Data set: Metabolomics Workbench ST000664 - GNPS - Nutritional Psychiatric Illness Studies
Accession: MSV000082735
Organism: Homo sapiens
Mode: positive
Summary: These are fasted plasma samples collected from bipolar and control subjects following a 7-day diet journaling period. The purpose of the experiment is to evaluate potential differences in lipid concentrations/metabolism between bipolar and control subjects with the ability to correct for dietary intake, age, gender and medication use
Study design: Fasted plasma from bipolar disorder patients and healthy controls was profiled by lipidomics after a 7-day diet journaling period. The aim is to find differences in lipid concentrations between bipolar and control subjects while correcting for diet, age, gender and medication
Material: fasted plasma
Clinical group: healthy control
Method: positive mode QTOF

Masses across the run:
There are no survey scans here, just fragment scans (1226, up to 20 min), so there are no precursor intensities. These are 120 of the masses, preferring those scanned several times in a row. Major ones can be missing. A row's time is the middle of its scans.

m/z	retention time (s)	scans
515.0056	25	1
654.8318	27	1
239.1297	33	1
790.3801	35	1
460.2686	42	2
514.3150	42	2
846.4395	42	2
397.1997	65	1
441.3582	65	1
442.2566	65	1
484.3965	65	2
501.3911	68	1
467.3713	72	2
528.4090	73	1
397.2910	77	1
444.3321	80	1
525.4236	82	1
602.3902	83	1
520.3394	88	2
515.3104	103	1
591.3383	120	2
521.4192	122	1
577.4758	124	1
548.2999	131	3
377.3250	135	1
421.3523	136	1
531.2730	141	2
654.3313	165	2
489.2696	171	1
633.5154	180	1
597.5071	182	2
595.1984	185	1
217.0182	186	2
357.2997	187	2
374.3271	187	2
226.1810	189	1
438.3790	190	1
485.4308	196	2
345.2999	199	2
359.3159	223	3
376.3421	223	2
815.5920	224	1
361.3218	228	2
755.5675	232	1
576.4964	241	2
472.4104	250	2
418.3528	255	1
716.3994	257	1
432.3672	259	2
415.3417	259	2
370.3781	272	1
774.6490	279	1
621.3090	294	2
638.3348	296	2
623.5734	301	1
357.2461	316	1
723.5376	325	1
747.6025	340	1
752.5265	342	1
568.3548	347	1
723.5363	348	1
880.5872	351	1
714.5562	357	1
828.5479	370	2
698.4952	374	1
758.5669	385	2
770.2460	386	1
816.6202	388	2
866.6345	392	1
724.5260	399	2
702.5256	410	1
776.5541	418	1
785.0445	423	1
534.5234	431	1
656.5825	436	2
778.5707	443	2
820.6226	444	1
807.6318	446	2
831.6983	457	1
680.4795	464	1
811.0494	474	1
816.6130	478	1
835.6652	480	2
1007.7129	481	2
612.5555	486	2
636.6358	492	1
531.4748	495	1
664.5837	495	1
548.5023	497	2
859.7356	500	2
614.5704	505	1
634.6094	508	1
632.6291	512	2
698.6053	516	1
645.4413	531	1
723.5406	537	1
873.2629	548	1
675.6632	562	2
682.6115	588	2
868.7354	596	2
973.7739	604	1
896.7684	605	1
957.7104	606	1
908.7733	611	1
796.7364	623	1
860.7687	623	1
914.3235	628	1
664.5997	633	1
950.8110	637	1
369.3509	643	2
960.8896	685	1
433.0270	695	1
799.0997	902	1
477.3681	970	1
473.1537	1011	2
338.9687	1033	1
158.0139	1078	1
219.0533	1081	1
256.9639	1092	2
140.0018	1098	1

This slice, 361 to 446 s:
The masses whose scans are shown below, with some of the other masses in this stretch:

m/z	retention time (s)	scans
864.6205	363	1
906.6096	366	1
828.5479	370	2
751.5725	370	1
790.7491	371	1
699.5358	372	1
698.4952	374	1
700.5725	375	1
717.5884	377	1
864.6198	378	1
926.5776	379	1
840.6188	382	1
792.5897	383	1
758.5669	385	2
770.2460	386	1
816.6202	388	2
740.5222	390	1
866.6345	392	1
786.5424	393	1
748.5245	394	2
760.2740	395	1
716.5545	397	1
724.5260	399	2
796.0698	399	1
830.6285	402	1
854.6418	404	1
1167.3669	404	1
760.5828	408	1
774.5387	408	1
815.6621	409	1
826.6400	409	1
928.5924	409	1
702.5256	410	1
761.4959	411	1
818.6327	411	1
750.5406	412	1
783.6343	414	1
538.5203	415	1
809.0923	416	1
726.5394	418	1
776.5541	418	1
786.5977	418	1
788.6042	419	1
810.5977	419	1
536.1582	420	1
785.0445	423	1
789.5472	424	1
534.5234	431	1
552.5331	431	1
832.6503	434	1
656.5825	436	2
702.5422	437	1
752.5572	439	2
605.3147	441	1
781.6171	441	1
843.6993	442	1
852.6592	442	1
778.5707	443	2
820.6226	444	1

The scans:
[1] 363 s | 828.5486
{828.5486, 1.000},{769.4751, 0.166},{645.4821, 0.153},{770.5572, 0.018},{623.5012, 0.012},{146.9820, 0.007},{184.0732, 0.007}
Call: Ion C46H80NNaO8P+, likely [M+Na]+ of C46H80NO8P; structure open. (p = 0.92). Class: Glycerophospholipids.
Peak formulas, by exact mass:
  146.9820 C2H5NaO4P+
  769.4751 C43H71NaO8P+
  828.5486 precursor

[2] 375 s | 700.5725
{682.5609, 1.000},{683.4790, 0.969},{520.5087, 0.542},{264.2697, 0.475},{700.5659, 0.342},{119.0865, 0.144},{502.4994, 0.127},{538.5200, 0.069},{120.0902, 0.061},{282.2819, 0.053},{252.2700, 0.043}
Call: Level 3: HexCer 18:1;O2/16:0 | C40H77NO8 | [M+H]+.
Peak formulas, by exact mass:
  119.0865 C9H11+
  252.2700 C17H34N+
  264.2697 C18H34N+
  502.4994 C34H64NO+
  520.5087 C34H66NO2+
  538.5200 C34H68NO3+
  682.5609 C40H76NO7+
  700.5659 precursor

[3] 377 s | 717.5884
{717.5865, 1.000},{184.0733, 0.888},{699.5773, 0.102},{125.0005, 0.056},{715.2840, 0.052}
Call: Lipid: SM 35:1;O2 (C40H81N2O6P, [M+H]+).
Peak formulas, by exact mass:
  125.0005 C2H6O4P+
  184.0733 C5H15NO4P+
  699.5773 C40H80N2O5P+
  717.5865 precursor

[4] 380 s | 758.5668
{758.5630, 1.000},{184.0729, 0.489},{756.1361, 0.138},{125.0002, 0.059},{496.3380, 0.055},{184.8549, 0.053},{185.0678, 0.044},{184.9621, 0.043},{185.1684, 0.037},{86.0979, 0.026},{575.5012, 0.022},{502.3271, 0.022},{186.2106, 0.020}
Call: Lipid: PC 34:2 (C42H80NO8P, [M+H]+). Only the total of carbons and double bonds is known.
Peak formulas, by exact mass:
  125.0002 C2H6O4P+
  184.0729 C5H15NO4P+
  496.3380 C24H51NO7P+
  502.3271 C26H49NO6P+
  575.5012 C37H67O4+
  758.5630 precursor

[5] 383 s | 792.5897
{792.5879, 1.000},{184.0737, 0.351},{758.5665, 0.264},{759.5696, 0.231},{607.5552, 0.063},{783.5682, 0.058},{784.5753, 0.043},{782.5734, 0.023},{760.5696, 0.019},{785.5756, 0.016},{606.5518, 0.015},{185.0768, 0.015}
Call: [M+H]+ of PC O-38:6, C46H82NO7P (rule-based lipid annotation). Only the total of carbons and double bonds is known.
Peak formulas, by exact mass:
  184.0737 C5H15NO4P+
  758.5665 C46H79O6P+•
  792.5879 precursor

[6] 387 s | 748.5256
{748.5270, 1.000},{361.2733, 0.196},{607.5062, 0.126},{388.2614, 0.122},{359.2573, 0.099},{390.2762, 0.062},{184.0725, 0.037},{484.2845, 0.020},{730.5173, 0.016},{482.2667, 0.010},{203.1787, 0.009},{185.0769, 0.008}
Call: Ion formula C43H75NO7P+; adduct and structure open. (p = 1.00). Class: Glycerophospholipids.
Peak formulas, by exact mass:
  184.0725 C5H15NO4P+
  203.1787 C15H23+
  359.2573 C23H35O3+
  361.2733 C23H37O3+
  388.2614 C20H39NO4P+
  390.2762 C20H41NO4P+
  482.2667 C25H41NO6P+
  484.2845 C25H43NO6P+
  730.5173 C43H73NO6P+
  748.5270 precursor

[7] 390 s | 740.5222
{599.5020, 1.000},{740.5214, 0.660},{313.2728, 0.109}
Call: Ion formula C41H75NO8P+; adduct and structure open. (p = 1.00). Class: Glycerophospholipids.
Peak formulas, by exact mass:
  313.2728 C19H37O3+
  599.5020 C39H67O4+
  740.5214 precursor

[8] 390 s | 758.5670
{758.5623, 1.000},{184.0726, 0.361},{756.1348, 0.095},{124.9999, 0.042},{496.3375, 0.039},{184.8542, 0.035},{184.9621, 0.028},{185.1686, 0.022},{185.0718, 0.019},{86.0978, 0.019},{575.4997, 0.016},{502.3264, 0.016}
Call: Lipid: PC 34:2 (C42H80NO8P, [M+H]+).
Peak formulas, by exact mass:
  124.9999 C2H6O4P+
  184.0726 C5H15NO4P+
  758.5623 precursor

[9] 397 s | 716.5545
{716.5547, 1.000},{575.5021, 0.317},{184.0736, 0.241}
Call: Level 3: PC O-32:2 | C40H78NO7P | [M+H]+.
Peak formulas, by exact mass:
  184.0736 C5H15NO4P+
  575.5021 C37H67O4+
  716.5547 precursor

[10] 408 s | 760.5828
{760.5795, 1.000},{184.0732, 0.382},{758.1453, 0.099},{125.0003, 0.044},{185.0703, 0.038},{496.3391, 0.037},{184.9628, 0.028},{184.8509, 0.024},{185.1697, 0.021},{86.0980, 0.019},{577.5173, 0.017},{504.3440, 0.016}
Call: Fragments are those of a phosphatidylcholine. Mass fits PC 34:1, C42H82NO8P, as [M+H]+.
Peak formulas, by exact mass:
  125.0003 C2H6O4P+
  184.0732 C5H15NO4P+
  496.3391 C24H51NO7P+
  504.3440 C26H51NO6P+
  577.5173 C37H69O4+
  760.5795 precursor

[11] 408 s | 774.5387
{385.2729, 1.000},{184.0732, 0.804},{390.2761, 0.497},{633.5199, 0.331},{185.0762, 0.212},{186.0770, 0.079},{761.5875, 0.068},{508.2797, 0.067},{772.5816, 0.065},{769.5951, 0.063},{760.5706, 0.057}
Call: Ion formula C45H77NO7P+; adduct and structure open. (p = 0.99). Class: Glycerophospholipids.
Peak formulas, by exact mass:
  184.0732 C5H15NO4P+
  390.2761 C20H41NO4P+

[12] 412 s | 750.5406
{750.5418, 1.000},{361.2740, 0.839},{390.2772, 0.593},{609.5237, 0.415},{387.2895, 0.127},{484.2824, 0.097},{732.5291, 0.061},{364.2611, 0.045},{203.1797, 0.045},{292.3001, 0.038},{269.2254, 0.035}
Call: Ion C43H77NO7P+, likely [M+H]+ of C43H76NO7P; structure open. (p = 0.99). Class: Glycerophospholipids.
Peak formulas, by exact mass:
  203.1797 C15H23+
  269.2254 C20H29+
  292.3001 C20H38N+
  361.2740 C23H37O3+
  364.2611 C18H39NO4P+
  387.2895 C25H39O3+
  390.2772 C20H41NO4P+
  484.2824 C25H43NO6P+
  750.5418 precursor

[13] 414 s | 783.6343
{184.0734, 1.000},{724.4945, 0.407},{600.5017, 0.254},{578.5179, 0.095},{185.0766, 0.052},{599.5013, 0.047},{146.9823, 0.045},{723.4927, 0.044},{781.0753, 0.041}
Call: Ion C45H88N2O6P+, likely [M+H]+ of C45H87N2O6P; structure open. (p = 0.98). Class: Sphingolipids.
Peak formulas, by exact mass:
  184.0734 C5H15NO4P+

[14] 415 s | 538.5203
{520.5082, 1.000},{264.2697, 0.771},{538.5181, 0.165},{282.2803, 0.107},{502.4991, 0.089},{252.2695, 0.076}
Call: Fragments are those of a ceramide. Mass fits Cer 18:1;O2/16:0, C34H67NO3, as [M+H]+.
Peak formulas, by exact mass:
  252.2695 C17H34N+
  264.2697 C18H34N+
  282.2803 C18H36NO+
  502.4991 C34H64NO+
  520.5082 C34H66NO2+
  538.5181 precursor

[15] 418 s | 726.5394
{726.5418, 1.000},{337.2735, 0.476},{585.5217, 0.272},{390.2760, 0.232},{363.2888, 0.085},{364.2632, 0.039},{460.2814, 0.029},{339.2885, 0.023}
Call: [M+H]+ of PE O-36:4, C41H76NO7P. (p = 0.98).
Peak formulas, by exact mass:
  337.2735 C21H37O3+
  339.2885 C21H39O3+
  363.2888 C23H39O3+
  390.2760 C20H41NO4P+
  460.2814 C23H43NO6P+
  585.5217 C39H69O3+
  726.5418 precursor

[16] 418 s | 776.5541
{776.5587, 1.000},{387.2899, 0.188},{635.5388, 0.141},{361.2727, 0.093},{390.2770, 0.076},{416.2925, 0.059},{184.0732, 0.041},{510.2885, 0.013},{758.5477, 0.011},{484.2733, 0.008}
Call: Ion formula C45H79NO7P+; adduct and structure open. (p = 0.99). Class: Glycerophospholipids.
Peak formulas, by exact mass:
  184.0732 C5H15NO4P+
  361.2727 C23H37O3+
  387.2899 C25H39O3+
  390.2770 C20H41NO4P+
  416.2925 C22H43NO4P+
  758.5477 C45H77NO6P+
  776.5587 precursor

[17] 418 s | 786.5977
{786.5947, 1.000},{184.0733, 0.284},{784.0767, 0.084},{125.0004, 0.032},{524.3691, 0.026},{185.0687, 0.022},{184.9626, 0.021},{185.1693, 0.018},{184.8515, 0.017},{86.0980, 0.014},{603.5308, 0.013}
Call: Level 3: PC 36:2 | C44H84NO8P | [M+H]+.
Peak formulas, by exact mass:
  125.0004 C2H6O4P+
  184.0733 C5H15NO4P+
  524.3691 C26H55NO7P+
  786.5947 precursor

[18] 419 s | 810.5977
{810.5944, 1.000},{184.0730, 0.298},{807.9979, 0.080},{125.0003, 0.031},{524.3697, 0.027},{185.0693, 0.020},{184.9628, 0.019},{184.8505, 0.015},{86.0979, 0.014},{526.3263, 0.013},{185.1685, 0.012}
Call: Fragments are those of a phosphatidylcholine. Mass fits PC 38:4, C46H84NO8P, as [M+H]+.
Peak formulas, by exact mass:
  125.0003 C2H6O4P+
  184.0730 C5H15NO4P+
  524.3697 C26H55NO7P+
  810.5944 precursor

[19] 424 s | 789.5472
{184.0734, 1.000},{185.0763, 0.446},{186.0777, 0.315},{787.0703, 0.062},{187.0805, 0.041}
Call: Tentatively the lipid PS 36:2 (C42H78NO10P, [M+H]+). The selected precursor is its M+1 isotope peak. (p = 0.58)

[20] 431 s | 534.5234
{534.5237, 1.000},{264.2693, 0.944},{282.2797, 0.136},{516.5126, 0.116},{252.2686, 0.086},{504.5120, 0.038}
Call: Ion formula C35H68NO2+; adduct and structure open. (p = 1.00). Class: Sphingolipids.
Peak formulas, by exact mass:
  252.2686 C17H34N+
  264.2693 C18H34N+
  282.2797 C18H36NO+
  504.5120 C34H66NO+
  516.5126 C35H66NO+
  534.5237 precursor

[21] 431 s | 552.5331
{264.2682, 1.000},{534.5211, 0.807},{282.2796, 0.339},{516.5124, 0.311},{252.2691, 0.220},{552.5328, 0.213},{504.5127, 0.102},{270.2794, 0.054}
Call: ceramide; Cer 18:1;O2/17:0; C35H69NO3; [M+H]+.
Peak formulas, by exact mass:
  252.2691 C17H34N+
  264.2682 C18H34N+
  270.2794 C17H36NO+
  282.2796 C18H36NO+
  504.5127 C34H66NO+
  516.5124 C35H66NO+
  552.5328 precursor

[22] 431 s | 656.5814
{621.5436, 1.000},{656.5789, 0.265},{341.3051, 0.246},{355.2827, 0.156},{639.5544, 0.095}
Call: Best ion formula, uncertain: C39H78NO6+.
Peak formulas, by exact mass:
  341.3051 C21H41O3+
  621.5436 C39H73O5+
  639.5544 C39H75O6+
  656.5789 precursor

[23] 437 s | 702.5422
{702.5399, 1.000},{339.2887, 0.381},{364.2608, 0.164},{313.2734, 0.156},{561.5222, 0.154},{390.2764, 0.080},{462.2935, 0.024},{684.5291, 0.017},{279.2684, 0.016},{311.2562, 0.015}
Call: Ion C39H77NO7P+, likely [M+H]+ of C39H76NO7P; structure open. (p = 1.00). Class: Glycerophospholipids.
Peak formulas, by exact mass:
  279.2684 C19H35O+
  313.2734 C19H37O3+
  339.2887 C21H39O3+
  364.2608 C18H39NO4P+
  390.2764 C20H41NO4P+
  561.5222 C37H69O3+
  702.5399 precursor

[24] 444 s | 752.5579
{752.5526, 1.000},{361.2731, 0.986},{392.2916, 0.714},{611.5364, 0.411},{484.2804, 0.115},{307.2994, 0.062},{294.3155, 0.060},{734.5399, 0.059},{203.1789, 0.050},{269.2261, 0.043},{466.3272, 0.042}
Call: Level 3: C43H78NO7P | [M+H]+ | PE O-38:5 or isomer. Class: ether phosphatidylethanolamine.
Peak formulas, by exact mass:
  203.1789 C15H23+
  269.2261 C20H29+
  294.3155 C20H40N+
  307.2994 C21H39O+
  361.2731 C23H37O3+
  392.2916 C20H43NO4P+
  466.3272 C23H49NO6P+
  484.2804 C25H43NO6P+
  752.5526 precursor

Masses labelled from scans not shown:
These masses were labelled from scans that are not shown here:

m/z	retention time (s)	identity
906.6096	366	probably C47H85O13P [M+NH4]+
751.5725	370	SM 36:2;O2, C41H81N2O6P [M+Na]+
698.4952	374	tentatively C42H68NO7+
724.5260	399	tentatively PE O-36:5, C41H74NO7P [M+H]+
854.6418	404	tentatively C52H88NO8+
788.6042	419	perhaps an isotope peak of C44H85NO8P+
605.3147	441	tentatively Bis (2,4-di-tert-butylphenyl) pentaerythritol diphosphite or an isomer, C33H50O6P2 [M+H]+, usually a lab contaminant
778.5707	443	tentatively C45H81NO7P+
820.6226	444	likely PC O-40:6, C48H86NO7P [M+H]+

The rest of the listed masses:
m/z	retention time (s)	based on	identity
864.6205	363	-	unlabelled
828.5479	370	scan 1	probably C46H80NO8P [M+Na]+
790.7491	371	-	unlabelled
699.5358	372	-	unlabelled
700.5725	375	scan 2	HexCer 18:1;O2/16:0, C40H77NO8 [M+H]+
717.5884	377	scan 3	SM 35:1;O2, C40H81N2O6P [M+H]+
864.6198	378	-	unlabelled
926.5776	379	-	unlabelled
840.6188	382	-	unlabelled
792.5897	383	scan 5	PC O-38:6, C46H82NO7P [M+H]+
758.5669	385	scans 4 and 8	PC 34:2, C42H80NO8P [M+H]+
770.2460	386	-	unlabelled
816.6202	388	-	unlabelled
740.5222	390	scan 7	C41H75NO8P+
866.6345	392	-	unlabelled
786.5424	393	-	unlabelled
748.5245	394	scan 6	C43H75NO7P+
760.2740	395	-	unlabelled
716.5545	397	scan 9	PC O-32:2, C40H78NO7P [M+H]+
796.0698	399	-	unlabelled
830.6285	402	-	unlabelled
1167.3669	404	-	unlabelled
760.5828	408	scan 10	PC 34:1, C42H82NO8P [M+H]+
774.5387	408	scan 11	C45H77NO7P+
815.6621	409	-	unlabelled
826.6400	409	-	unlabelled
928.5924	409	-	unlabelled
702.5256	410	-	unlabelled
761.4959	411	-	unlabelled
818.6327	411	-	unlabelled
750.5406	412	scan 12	probably C43H76NO7P [M+H]+
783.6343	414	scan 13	probably C45H87N2O6P [M+H]+
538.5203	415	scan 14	Cer 18:1;O2/16:0, C34H67NO3 [M+H]+
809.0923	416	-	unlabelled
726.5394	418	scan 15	PE O-36:4, C41H76NO7P [M+H]+
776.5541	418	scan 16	C45H79NO7P+
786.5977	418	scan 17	PC 36:2, C44H84NO8P [M+H]+
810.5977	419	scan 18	PC 38:4, C46H84NO8P [M+H]+
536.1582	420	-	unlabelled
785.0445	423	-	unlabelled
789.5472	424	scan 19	perhaps an isotope peak of C42H79NO10P+
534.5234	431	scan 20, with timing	probably [M+H-H2O]+ of the molecule that gives 552.5331 (Cer 18:1;O2/17:0)
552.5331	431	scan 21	Cer 18:1;O2/17:0, C35H69NO3 [M+H]+
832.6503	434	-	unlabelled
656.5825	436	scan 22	tentatively C39H78NO6+
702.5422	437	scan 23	probably C39H76NO7P [M+H]+
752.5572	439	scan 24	tentatively PE O-38:5 or an isomer, C43H78NO7P [M+H]+
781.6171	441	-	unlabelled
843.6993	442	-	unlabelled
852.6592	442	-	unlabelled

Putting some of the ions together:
- At 431 s, 2 masses probably come from one molecule, Cer 18:1;O2/17:0 (C35H69NO3): 552.5331 [M+H]+ and 534.5234 [M+H-H2O]+.